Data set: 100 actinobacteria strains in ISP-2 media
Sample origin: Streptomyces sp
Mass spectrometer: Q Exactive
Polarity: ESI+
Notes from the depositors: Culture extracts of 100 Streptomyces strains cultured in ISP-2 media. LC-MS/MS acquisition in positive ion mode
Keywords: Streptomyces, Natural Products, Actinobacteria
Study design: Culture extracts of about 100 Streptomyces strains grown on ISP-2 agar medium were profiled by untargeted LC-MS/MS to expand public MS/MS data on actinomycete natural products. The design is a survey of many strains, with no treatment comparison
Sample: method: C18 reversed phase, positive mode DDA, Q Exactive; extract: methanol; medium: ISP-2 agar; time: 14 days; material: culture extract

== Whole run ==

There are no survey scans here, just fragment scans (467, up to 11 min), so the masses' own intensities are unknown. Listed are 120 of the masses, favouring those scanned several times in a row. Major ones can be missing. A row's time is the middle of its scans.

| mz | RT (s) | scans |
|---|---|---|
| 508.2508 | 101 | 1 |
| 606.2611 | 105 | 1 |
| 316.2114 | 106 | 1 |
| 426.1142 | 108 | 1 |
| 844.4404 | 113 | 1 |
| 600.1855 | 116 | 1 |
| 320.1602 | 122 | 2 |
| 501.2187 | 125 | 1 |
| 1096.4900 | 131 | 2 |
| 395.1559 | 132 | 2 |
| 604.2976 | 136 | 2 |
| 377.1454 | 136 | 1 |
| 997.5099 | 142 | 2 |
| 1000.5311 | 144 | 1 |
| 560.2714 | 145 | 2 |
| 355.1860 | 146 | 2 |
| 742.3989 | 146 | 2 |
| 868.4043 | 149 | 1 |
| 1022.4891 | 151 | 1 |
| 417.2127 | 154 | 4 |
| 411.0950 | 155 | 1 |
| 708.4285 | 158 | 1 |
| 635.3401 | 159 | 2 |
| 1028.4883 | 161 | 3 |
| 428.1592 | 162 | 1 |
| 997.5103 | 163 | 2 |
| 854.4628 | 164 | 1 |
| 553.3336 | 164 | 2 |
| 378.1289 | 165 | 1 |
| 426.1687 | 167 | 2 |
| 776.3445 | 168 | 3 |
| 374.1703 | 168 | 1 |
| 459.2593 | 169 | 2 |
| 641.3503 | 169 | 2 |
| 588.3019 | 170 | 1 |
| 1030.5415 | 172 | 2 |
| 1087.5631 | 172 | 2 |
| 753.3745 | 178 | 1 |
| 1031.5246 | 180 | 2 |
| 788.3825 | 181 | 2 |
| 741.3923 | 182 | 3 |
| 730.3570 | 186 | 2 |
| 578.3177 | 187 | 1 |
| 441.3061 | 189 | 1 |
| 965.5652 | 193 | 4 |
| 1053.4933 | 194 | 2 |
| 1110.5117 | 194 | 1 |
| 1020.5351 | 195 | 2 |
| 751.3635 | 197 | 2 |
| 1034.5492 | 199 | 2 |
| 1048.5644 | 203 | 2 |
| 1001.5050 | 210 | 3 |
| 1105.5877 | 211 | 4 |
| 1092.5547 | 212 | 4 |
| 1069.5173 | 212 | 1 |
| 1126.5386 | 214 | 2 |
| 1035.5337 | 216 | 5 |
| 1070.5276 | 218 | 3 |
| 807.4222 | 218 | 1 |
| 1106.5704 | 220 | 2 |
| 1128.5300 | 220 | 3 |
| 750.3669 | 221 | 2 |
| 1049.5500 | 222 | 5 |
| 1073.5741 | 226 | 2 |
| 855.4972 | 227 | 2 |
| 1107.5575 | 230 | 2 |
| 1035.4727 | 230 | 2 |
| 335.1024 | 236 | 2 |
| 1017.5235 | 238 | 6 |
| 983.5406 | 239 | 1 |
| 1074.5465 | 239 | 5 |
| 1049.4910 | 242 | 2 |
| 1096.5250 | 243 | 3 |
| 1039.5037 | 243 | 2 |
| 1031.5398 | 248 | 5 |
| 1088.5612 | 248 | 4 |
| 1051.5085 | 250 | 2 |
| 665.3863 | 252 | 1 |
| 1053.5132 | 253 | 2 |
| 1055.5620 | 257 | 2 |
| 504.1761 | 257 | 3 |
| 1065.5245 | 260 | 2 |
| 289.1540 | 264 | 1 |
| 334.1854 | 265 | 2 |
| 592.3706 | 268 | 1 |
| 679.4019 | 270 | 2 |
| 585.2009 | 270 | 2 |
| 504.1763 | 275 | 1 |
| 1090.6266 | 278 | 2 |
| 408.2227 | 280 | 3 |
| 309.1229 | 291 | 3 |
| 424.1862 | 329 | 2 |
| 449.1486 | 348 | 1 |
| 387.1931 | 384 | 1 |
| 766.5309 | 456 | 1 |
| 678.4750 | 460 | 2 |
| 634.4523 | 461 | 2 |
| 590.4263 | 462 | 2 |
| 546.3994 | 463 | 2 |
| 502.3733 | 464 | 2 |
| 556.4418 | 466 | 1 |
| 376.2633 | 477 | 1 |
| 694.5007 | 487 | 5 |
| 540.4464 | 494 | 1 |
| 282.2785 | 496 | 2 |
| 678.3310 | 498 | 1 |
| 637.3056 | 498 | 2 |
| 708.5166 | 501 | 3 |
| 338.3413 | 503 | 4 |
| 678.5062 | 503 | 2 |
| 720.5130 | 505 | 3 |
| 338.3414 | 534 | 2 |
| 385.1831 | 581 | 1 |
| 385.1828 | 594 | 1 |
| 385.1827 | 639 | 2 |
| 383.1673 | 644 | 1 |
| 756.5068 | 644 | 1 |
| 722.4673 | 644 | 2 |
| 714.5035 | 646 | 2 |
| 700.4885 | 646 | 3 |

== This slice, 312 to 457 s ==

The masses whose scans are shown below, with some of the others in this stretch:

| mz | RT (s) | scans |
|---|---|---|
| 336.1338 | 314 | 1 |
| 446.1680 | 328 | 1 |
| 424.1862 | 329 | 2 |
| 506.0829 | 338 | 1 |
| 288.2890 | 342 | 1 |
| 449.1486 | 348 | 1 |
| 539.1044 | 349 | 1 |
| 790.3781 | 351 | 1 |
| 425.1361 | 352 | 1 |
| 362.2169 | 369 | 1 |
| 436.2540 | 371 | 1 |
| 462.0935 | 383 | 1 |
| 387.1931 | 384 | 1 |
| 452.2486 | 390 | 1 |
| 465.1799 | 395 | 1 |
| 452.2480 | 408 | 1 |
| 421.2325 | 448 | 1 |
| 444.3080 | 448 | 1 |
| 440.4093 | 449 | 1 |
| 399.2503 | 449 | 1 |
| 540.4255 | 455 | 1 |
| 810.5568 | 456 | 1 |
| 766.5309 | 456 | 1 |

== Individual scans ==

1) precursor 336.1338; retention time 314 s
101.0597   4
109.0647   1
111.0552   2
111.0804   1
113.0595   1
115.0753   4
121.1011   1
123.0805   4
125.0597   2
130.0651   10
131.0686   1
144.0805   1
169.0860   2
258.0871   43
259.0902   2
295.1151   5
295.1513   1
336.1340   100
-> Ion formula probably C19H18N3O3+. (p = 0.58).
Ranked candidates for C19H17N3O3 [M+H]+: 0.38 CN1C(=O)NC(c2ccccc2)C2=C1CN(c1ccc(O)cc1)C2=O; 0.04 NC(=O)NN=C(C=Cc1ccccc1)CC1OC(=O)c2ccccc21; 0.58 other
Peak formulas, by exact mass: 101.0597 C5H9O2+; 111.0552 C5H7N2O+; 115.0753 C6H11O2+; 123.0805 C8H11O+; 125.0597 C7H9O2+; 130.0651 C9H8N+; 169.0860 C9H13O3+; 258.0871 C13H12N3O3+ (C6H6 lost); 336.1340 precursor

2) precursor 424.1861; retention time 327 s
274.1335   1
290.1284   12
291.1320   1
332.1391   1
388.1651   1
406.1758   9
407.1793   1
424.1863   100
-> Ion formula probably C23H26N3O5+. (p = 0.66).
Peak formulas, by exact mass: 274.1335 C18H16N3+; 290.1284 C18H16N3O+; 332.1391 C20H18N3O2+ (C3H8O3 lost); 388.1651 C23H22N3O3+ (2 H2O lost); 406.1758 C23H24N3O4+ (H2O lost); 424.1863 precursor

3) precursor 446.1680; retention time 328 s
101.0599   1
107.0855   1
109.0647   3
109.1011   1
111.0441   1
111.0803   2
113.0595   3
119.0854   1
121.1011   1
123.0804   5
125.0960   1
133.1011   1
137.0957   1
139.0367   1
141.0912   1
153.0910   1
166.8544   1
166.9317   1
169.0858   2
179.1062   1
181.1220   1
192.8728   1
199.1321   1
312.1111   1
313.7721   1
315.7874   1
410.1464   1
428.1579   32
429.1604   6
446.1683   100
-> Losses from the precursor: H2O to 428.1579. Candidate ion formulas, none certain: C18H29N3O8P+ 0.28. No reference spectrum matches.

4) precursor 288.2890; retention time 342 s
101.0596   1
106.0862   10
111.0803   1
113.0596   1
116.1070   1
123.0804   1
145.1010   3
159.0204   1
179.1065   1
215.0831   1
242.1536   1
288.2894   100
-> The ion is C17H38NO2+. (p = 0.98).
Peak formulas, by exact mass: 101.0596 C5H9O2+; 111.0803 C7H11O+; 288.2894 precursor

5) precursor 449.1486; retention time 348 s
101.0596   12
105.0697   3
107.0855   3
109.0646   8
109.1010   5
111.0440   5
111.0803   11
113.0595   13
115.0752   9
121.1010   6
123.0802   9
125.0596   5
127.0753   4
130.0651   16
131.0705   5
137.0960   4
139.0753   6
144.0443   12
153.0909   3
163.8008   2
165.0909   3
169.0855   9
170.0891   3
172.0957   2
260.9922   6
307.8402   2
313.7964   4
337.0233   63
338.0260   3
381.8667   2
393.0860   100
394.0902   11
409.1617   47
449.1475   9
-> Losses from the precursor: C4H8 to 393.0860. By mass alone: 130.0651 C9H8N+, 121.1010 C9H13+. Formula: undetermined. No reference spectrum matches.

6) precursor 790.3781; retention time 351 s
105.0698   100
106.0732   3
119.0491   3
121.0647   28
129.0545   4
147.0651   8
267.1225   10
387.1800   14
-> Ion formula probably C44H56NO12+. Another ion of the same compound would help confirm this. (p = 0.64).
Peak formulas, by exact mass: 105.0698 C8H9+; 121.0647 C8H9O+; 129.0545 C6H9O3+; 147.0651 C6H11O4+; 267.1225 C14H19O5+; 387.1800 C22H27O6+

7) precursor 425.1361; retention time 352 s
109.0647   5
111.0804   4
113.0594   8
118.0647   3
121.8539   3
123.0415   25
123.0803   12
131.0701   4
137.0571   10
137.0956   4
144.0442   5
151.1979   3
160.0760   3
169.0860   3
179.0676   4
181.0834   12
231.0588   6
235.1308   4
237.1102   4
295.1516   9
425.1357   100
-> Ion formula probably C22H26KO6+. Another ion of the same compound would help confirm this.

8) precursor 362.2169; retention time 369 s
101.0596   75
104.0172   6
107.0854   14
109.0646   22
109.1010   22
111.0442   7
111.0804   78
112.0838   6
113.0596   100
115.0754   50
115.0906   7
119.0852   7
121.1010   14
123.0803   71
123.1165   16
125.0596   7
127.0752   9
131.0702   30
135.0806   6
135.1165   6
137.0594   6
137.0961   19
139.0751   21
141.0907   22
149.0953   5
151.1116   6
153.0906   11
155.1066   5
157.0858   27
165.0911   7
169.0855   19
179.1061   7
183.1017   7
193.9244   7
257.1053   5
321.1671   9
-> Likely formula C17H28O7 ([M+NH4]+, ion C17H32NO7+). (p = 0.76).
Peak formulas, by exact mass: 101.0596 C5H9O2+; 107.0854 C8H11+; 109.0646 C7H9O+; 109.1010 C8H13+; 111.0442 C6H7O2+; 111.0804 C7H11O+; 113.0596 C6H9O2+; 115.0754 C6H11O2+; 119.0852 C9H11+; 121.1010 C9H13+; 123.0803 C8H11O+; 123.1165 C9H15+; 125.0596 C7H9O2+; 127.0752 C7H11O2+; 131.0702 C6H11O3+; 135.0806 C9H11O+; 135.1165 C10H15+; 137.0594 C8H9O2+; 137.0961 C9H13O+; 139.0751 C8H11O2+; 141.0907 C8H13O2+; 149.0953 C10H13O+; 151.1116 C10H15O+; 153.0906 C9H13O2+; 155.1066 C9H15O2+; 157.0858 C8H13O3+; 165.0911 C10H13O2+; 169.0855 C9H13O3+; 179.1061 C11H15O2+; 183.1017 C10H15O3+

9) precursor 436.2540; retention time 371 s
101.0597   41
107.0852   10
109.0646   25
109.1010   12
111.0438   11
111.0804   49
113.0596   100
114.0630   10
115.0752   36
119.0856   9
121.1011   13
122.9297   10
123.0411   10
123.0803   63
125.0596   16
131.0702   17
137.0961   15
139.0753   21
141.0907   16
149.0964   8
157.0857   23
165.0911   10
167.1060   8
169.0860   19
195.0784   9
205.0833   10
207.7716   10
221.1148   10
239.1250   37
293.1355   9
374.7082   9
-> Likely formula C20H34O9 ([M+NH4]+, ion C20H38NO9+). (p = 0.88).
Peak formulas, by exact mass: 101.0597 C5H9O2+; 107.0852 C8H11+; 109.0646 C7H9O+; 109.1010 C8H13+; 111.0438 C6H7O2+; 111.0804 C7H11O+; 113.0596 C6H9O2+; 115.0752 C6H11O2+; 119.0856 C9H11+; 121.1011 C9H13+; 123.0803 C8H11O+; 125.0596 C7H9O2+; 131.0702 C6H11O3+; 137.0961 C9H13O+; 139.0753 C8H11O2+; 141.0907 C8H13O2+; 149.0964 C10H13O+; 157.0857 C8H13O3+; 165.0911 C10H13O2+; 167.1060 C10H15O2+; 169.0860 C9H13O3+

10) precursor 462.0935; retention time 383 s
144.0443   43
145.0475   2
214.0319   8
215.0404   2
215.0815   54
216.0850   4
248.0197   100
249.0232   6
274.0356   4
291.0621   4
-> Candidate ion formulas, none certain: C13H25N3O11PS+ 0.35; C24H20N3O3S2+ 0.26. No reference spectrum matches.

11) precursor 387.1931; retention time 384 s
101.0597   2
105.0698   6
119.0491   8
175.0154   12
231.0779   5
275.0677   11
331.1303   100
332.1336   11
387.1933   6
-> Losses from the precursor: C4H8 to 331.1303. By mass alone: 105.0698 C8H9+. Candidate ion formulas, none certain: C19H32O6P+ 0.35. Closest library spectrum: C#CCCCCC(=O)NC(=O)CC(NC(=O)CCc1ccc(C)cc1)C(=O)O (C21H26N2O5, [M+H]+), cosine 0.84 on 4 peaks; too weak to name it.

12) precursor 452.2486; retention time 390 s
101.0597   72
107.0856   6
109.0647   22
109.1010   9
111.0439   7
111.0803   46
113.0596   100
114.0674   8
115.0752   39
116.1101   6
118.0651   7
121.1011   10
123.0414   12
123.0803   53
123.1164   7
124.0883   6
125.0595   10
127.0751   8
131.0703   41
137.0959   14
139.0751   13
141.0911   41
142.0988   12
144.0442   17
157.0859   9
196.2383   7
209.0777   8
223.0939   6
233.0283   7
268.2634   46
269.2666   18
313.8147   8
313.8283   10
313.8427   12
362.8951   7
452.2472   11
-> Ion formula probably C20H38NO10+. Another ion of the same compound would help confirm this. (p = 0.81).
Peak formulas, by exact mass: 101.0597 C5H9O2+; 107.0856 C8H11+; 109.0647 C7H9O+; 109.1010 C8H13+; 111.0439 C6H7O2+; 111.0803 C7H11O+; 113.0596 C6H9O2+; 115.0752 C6H11O2+; 121.1011 C9H13+; 123.0803 C8H11O+; 123.1164 C9H15+; 125.0595 C7H9O2+; 127.0751 C7H11O2+; 131.0703 C6H11O3+; 137.0959 C9H13O+; 139.0751 C8H11O2+; 141.0911 C8H13O2+; 157.0859 C8H13O3+; 233.0283 C8H9O8+; 268.2634 C17H34NO+; 452.2472 precursor

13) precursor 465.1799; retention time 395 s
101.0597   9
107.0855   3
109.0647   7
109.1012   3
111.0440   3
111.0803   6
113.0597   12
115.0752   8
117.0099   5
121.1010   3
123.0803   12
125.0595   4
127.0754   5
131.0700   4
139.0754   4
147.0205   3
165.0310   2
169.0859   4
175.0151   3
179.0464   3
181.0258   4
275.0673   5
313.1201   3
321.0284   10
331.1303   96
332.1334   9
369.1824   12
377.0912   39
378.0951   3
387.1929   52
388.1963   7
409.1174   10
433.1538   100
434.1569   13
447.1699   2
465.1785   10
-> Losses from the precursor: CH4O to 433.1538, C4H8 to 409.1174. Formula: undetermined. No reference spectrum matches.

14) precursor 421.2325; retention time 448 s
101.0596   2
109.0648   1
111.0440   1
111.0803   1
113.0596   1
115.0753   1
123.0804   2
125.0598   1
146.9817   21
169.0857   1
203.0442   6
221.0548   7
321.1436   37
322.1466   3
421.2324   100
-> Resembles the [M+Na]+ spectrum of a known compound (CCCCOCCOP(=O)(OCCOCCCC)OCCOCCC(C)O, m/z 437.2275); the precursor differs by -O. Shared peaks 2, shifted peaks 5. Formula C18H39O7P, [M+Na]+. The formula is firmer than the structure.
Peak formulas, by exact mass: 123.0804 C8H11O+; 146.9817 C2H5NaO4P+; 203.0442 C6H13NaO4P+; 221.0548 C6H15NaO5P+; 321.1436 C12H27NaO6P+; 421.2324 precursor

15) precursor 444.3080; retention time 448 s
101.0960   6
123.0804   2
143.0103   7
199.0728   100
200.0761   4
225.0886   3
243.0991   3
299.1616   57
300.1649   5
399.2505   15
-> Likely formula C20H43O7P ([M+NH4]+, ion C20H47NO7P+). (p = 0.83).
Ranked candidates for C20H43O7P [M+NH4]+: 0.10 CCCCCCOCCOP(=O)(OCCOCCCC)OCCOCCCC (in silico); 0.90 other
Peak formulas, by exact mass: 101.0960 C6H13O+; 143.0103 C2H8O5P+; 199.0728 C6H16O5P+; 299.1616 C12H28O6P+; 399.2505 C18H40O7P+ (C2H7N lost)

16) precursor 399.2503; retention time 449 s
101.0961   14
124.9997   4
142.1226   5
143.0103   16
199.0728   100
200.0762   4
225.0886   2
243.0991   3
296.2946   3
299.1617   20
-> Appears at about the same time as scan 14, and together they fit one molecule, C18H39O7P, as [M+Na]+ there and [M+H]+ here. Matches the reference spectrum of Tri(butoxyethyl)phosphate. Formula C18H39O7P, ion [M+H]+, structure CCCCOCCOP(=O)(OCCOCCCC)OCCOCCCC. No standard was run, so an isomer is possible. Belongs to Organic acids and derivatives > Organic phosphoric acids and derivatives.
Peak formulas, by exact mass: 124.9997 C2H6O4P+; 143.0103 C2H8O5P+; 199.0728 C6H16O5P+; 225.0886 C8H18O5P+; 243.0991 C8H20O6P+; 299.1617 C12H28O6P+ (piece *OP(=O)(OCCOCCCC)OCCOCCCC)

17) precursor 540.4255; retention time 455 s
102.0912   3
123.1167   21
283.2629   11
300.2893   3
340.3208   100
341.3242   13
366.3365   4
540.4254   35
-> Likely formula C31H57NO6 ([M+H]+, ion C31H58NO6+). (p = 0.81). Class: Fatty Acyls.
Ranked candidates for C31H57NO6 [M+H]+: 0.23 CCCCCCCCCCCCCCCC(=O)OCCN1C(C)(C)CC(OC(=O)CCC(=O)O)CC1(C)C (in silico); 0.77 other
Peak formulas, by exact mass: 123.1167 C9H15+; 283.2629 C18H35O2+; 340.3208 C21H42NO2+; 366.3365 C23H44NO2+; 540.4254 precursor

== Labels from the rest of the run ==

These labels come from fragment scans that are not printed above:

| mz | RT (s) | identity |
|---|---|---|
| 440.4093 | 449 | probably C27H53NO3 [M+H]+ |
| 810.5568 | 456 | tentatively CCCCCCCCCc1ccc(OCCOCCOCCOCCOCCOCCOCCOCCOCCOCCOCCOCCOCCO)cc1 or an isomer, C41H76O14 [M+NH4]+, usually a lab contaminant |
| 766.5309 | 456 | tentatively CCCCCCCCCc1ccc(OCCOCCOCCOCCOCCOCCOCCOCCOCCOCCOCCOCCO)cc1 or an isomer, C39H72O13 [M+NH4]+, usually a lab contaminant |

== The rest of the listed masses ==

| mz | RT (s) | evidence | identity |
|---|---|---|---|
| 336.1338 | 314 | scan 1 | tentatively C19H18N3O3+ |
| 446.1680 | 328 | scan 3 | unknown |
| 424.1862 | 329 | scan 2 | tentatively C23H26N3O5+ |
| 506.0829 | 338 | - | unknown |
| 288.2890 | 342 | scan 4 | C17H38NO2+ |
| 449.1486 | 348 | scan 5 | unknown |
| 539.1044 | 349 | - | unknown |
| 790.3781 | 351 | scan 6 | tentatively C44H56NO12+ |
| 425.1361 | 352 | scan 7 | tentatively C22H26KO6+ |
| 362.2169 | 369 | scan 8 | probably C17H28O7 [M+NH4]+ |
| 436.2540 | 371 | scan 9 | probably C20H34O9 [M+NH4]+ |
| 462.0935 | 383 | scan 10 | unknown |
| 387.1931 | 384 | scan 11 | unknown |
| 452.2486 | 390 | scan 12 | tentatively C20H38NO10+ |
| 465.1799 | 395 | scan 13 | unknown |
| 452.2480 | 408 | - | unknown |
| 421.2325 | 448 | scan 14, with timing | probably [M+Na]+ of the molecule that gives 399.2503 (putatively Tri(butoxyethyl)phosphate), usually a lab contaminant |
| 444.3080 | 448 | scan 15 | probably C20H43O7P [M+NH4]+ |
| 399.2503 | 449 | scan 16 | putatively Tri(butoxyethyl)phosphate, C18H39O7P [M+H]+, usually a lab contaminant |
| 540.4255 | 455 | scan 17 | probably C31H57NO6 [M+H]+ |

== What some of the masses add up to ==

- At 449 s, 2 masses probably come from one molecule, putatively Tri(butoxyethyl)phosphate (C18H39O7P), usually a lab contaminant: 399.2503 [M+H]+ and 421.2325 [M+Na]+.